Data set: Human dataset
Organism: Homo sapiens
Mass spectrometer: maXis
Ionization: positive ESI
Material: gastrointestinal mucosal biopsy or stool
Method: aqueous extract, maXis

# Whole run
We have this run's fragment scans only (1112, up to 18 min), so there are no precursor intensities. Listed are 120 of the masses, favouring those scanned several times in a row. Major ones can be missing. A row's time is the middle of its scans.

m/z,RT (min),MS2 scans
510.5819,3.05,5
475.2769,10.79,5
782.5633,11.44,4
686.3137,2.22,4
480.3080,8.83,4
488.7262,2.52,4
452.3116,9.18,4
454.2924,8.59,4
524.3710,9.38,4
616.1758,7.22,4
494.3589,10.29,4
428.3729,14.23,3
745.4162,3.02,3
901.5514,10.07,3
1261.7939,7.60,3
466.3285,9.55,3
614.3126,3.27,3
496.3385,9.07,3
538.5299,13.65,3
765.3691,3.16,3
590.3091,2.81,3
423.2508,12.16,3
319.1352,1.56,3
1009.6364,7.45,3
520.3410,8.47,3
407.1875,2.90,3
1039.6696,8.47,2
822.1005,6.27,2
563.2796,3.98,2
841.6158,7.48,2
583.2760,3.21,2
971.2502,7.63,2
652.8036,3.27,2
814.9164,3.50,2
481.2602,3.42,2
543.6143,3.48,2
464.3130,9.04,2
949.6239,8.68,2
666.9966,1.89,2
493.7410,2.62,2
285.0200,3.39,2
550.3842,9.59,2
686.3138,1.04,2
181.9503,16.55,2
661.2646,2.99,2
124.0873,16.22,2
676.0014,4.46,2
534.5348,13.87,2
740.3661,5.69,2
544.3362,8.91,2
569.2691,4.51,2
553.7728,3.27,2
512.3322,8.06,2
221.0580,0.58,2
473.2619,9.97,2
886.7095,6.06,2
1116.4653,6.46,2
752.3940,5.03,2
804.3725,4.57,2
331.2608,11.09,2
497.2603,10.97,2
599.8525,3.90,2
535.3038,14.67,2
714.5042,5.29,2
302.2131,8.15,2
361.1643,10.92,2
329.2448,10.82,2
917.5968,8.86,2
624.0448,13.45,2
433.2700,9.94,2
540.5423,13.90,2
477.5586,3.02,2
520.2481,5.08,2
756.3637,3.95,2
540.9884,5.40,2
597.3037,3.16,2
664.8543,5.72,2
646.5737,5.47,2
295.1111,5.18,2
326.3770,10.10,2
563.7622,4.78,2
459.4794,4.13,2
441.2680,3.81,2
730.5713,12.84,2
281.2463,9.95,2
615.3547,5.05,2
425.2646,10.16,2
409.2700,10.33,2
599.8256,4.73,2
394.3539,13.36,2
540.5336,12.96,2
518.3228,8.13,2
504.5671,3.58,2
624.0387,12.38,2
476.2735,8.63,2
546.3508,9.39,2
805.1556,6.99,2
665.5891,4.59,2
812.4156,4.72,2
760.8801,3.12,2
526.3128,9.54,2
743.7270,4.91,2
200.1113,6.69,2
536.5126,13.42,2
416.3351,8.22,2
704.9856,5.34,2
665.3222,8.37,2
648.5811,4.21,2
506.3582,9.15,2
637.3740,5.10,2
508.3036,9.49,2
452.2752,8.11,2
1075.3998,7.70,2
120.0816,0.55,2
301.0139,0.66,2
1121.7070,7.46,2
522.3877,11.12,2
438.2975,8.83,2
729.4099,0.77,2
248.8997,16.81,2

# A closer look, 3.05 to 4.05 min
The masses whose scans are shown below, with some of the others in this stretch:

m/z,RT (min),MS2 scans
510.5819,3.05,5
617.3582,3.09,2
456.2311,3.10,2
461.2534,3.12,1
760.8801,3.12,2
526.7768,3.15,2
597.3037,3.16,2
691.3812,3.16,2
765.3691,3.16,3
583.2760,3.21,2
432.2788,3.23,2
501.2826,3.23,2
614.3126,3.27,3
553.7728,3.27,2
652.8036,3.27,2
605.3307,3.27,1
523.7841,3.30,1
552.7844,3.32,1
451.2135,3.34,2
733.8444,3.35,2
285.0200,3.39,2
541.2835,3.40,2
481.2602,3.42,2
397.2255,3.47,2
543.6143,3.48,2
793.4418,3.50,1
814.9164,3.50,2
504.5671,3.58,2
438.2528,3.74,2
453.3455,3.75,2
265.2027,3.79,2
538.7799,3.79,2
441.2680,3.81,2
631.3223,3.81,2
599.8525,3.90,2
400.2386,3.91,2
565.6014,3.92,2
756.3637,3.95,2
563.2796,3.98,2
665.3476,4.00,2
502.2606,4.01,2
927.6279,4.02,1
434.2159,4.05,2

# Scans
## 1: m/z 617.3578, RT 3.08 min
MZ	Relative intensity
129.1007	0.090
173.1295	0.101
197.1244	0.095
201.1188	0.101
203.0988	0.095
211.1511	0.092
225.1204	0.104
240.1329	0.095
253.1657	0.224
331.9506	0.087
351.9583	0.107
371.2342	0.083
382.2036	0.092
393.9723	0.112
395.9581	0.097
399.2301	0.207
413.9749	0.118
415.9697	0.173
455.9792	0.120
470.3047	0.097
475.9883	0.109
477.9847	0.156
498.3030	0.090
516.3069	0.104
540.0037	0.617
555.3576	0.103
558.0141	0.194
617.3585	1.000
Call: Ion C26H49N8O9+, likely [M+H]+ of C26H48N8O9; structure open.
Fragment ions: 240.1329: C11H18N3O3+ | 498.3030: C22H40N7O6+ | 555.3576: C25H47N8O6+ (loss of CH2O3) | 617.3585: precursor

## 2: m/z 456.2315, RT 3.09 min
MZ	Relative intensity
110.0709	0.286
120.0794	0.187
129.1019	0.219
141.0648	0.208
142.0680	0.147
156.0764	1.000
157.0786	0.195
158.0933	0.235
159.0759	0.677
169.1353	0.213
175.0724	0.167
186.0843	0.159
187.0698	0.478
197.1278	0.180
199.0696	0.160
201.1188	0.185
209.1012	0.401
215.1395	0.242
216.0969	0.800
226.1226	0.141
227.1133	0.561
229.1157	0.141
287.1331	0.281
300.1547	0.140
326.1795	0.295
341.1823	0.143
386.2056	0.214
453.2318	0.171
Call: Formula candidates: C21H34N3O8+, score 0.10.

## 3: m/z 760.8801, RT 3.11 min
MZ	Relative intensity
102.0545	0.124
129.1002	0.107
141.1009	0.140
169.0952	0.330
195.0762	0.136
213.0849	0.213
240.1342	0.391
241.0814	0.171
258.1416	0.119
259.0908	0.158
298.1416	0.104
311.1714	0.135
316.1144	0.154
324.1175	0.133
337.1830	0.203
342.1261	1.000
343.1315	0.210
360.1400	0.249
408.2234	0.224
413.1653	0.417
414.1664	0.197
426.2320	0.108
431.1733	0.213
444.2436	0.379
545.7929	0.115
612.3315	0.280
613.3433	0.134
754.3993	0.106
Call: By mass alone: 102.0545 C4H8NO2+.

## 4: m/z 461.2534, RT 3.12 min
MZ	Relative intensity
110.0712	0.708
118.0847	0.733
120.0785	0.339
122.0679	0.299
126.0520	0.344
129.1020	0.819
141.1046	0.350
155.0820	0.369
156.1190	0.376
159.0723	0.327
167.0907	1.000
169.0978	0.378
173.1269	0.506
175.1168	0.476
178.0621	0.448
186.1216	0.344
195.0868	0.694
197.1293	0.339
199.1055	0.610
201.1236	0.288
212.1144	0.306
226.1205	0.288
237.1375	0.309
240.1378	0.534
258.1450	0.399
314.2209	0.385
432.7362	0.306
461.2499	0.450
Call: By mass alone: 118.0847 C5H12NO2+. Formula candidates: C27H33N4O3+, score 0.08.

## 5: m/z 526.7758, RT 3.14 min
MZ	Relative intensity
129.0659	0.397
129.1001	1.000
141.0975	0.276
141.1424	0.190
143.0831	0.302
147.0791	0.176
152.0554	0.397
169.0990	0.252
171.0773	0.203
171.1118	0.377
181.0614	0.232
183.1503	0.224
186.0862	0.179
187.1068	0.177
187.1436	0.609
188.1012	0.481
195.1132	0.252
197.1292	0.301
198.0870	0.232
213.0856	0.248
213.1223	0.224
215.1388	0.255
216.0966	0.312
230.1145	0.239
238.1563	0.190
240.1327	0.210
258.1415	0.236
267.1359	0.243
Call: No annotation.

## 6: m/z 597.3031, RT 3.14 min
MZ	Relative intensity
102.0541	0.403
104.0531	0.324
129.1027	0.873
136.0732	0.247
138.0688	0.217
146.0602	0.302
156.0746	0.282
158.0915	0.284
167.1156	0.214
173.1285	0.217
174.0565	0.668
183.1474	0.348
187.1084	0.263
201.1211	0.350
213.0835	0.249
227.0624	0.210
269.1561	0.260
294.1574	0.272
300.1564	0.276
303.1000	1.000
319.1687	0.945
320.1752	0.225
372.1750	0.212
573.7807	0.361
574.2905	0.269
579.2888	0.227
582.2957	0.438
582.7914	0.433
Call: Neutral losses: H2O to 579.2888. By mass alone: 102.0541 C4H8NO2+. Formula candidates: C33H40F3N4O3+, score 0.10.

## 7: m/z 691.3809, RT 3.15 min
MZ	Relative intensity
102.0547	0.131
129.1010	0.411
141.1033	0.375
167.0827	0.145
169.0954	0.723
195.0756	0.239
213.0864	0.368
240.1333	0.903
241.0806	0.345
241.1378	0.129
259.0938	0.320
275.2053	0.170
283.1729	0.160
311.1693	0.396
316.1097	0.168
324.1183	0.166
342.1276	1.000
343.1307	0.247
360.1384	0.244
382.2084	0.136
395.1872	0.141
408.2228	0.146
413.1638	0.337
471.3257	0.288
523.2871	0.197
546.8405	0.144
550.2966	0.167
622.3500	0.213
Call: By mass alone: 102.0547 C4H8NO2+.

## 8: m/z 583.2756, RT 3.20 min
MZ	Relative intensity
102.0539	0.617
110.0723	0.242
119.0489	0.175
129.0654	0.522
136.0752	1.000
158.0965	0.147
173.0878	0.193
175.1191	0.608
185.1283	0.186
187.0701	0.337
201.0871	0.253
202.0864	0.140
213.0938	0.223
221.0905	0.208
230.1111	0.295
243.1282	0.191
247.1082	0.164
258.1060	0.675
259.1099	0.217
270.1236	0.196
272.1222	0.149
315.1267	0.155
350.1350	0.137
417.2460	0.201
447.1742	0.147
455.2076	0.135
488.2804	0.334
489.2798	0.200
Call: By mass alone: 158.0965 C11H12N+, 102.0539 C4H8NO2+.

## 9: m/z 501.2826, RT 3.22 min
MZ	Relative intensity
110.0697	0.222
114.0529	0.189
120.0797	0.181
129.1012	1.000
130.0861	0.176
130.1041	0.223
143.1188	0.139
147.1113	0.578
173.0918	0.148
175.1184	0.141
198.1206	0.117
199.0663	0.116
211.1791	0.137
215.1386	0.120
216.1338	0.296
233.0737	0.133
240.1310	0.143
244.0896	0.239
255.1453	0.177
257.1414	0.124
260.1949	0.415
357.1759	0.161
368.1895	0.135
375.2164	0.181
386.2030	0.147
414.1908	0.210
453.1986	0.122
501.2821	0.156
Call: By mass alone: 147.1113 C6H15N2O2+.

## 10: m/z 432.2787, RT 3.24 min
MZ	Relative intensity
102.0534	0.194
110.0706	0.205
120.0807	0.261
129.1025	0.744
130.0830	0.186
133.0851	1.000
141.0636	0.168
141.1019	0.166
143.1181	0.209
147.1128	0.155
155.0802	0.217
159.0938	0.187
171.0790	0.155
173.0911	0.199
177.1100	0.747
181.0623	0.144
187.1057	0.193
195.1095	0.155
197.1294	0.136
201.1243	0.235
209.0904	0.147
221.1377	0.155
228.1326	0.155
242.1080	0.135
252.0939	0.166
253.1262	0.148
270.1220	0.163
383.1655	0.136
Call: Composition C18H42NO10+; not identified further. This scan alone may not settle the call. Some main peaks are unassigned, so the spectrum may be mixed.

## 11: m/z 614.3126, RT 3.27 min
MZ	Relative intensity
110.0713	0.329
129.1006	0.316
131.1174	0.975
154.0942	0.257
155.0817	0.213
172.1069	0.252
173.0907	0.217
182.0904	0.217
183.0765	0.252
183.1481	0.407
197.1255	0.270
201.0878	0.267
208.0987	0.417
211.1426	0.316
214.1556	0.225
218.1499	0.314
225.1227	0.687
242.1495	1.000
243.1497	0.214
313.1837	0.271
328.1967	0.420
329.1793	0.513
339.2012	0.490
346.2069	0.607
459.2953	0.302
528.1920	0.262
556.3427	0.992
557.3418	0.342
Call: Unknown.

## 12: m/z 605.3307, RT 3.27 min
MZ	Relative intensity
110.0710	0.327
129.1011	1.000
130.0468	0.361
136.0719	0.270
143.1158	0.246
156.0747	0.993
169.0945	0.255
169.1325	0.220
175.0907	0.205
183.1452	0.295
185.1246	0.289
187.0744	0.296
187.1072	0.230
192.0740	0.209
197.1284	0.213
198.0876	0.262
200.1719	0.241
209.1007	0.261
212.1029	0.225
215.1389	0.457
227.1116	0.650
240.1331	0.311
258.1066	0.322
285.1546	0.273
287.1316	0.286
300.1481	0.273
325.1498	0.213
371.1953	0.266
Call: Tentative composition C27H46N6NaO8+. Another ion of the same compound would help confirm this.
Fragment ions: 110.0710: C5H8N3+ | 130.0468: C3H9NNaO3+ | 169.0945: C6H14N2NaO2+ | 169.1325: C9H17N2O+ | 183.1452: C8H20N2NaO+ | 185.1246: C7H18N2NaO2+ | 187.0744: C12H11O2+ | 192.0740: C7H11N3NaO2+

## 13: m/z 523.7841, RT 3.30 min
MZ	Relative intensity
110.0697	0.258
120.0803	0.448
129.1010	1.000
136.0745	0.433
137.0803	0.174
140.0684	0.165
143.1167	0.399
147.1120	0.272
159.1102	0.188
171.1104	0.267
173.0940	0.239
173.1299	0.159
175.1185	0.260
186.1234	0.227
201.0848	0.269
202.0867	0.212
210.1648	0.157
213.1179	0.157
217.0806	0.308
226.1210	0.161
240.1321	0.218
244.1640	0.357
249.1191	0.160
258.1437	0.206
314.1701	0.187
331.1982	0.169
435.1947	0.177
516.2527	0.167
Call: Not annotated.

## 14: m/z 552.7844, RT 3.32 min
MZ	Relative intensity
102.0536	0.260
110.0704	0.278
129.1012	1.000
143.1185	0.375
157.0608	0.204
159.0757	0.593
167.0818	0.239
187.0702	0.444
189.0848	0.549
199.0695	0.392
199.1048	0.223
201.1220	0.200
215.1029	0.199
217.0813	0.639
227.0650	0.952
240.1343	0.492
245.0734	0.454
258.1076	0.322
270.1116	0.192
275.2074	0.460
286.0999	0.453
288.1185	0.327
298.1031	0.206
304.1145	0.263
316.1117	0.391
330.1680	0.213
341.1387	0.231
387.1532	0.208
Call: By mass alone: 143.1185 C7H15N2O+, 102.0536 C4H8NO2+.

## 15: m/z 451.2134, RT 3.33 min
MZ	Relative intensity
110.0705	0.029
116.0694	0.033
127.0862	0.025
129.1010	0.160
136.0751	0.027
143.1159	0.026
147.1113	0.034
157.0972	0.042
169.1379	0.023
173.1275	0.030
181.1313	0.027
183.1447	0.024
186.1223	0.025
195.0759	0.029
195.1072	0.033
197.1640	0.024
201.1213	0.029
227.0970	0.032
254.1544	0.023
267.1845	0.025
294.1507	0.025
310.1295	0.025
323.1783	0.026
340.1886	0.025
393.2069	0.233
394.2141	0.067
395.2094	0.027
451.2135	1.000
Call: By mass alone: 147.1113 C6H15N2O2+, 116.0694 C5H10NO2+.

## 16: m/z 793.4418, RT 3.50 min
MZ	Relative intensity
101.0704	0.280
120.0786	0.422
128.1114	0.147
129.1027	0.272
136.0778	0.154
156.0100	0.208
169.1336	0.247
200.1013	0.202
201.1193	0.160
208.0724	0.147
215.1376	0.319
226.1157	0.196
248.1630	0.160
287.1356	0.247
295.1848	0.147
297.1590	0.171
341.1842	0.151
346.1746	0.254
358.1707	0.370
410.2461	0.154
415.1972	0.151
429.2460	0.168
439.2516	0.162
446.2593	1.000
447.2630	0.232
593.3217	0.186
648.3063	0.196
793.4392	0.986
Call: By mass alone: 101.0704 C4H9N2O+.

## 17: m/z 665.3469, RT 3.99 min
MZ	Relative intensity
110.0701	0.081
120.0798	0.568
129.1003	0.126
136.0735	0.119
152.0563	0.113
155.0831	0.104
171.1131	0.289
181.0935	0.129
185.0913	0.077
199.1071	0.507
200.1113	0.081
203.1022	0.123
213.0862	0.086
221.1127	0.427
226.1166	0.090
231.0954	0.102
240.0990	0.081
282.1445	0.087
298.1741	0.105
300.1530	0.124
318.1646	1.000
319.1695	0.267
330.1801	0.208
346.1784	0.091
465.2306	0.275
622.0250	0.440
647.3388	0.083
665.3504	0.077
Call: Ion C31H49N6O10+, likely [M+H]+ of C31H48N6O10; structure open. Likely class: Polypeptides.
Fragment ions: 110.0701: C5H8N3+ | 152.0563: C5H6N5O+ | 171.1131: C8H15N2O2+ | 185.0913: C8H13N2O3+ | 199.1071: C9H15N2O3+ | 226.1166: C10H16N3O3+ | 282.1445: C13H20N3O4+ | 298.1741: C14H24N3O4+ | 300.1530: C13H22N3O5+ | 318.1646: C13H24N3O6+ | 330.1801: C18H24N3O3+ | 647.3388: C31H47N6O9+ (loss of H2O) | 665.3504: precursor

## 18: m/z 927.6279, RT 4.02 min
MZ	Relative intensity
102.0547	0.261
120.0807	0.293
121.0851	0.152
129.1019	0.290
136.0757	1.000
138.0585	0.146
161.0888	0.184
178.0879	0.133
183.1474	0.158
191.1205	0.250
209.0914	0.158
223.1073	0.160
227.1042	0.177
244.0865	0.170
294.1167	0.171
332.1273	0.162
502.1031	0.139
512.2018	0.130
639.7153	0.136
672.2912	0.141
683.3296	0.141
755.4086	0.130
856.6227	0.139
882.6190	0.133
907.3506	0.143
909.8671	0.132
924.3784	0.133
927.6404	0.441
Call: By mass alone: 121.0851 C5H13O3+, 102.0547 C4H8NO2+.

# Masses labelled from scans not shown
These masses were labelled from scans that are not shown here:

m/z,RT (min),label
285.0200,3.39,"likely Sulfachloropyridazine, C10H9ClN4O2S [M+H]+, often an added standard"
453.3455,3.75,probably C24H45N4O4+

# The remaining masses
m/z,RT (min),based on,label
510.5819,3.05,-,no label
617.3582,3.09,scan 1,probably C26H48N8O9 [M+H]+
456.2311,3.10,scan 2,no label
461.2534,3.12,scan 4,no label
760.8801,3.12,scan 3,no label
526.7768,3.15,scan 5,no label
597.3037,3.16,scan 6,no label
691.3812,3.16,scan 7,no label
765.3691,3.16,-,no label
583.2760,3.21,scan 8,no label
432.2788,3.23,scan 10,probably C18H42NO10+ (the spectrum may be mixed)
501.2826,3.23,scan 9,no label
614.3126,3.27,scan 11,no label
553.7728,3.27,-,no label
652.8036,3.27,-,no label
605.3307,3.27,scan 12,tentatively C27H46N6NaO8+
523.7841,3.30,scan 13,no label
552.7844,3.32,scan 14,no label
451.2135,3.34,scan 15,no label
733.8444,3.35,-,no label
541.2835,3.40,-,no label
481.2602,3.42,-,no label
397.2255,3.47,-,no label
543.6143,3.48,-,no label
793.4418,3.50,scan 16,no label
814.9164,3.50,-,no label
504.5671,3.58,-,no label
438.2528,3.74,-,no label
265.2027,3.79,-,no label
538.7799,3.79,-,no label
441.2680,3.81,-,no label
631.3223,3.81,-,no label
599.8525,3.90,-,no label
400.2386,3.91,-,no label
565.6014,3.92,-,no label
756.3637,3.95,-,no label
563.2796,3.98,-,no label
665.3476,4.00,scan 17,probably C31H48N6O10 [M+H]+
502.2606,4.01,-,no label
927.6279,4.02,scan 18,no label
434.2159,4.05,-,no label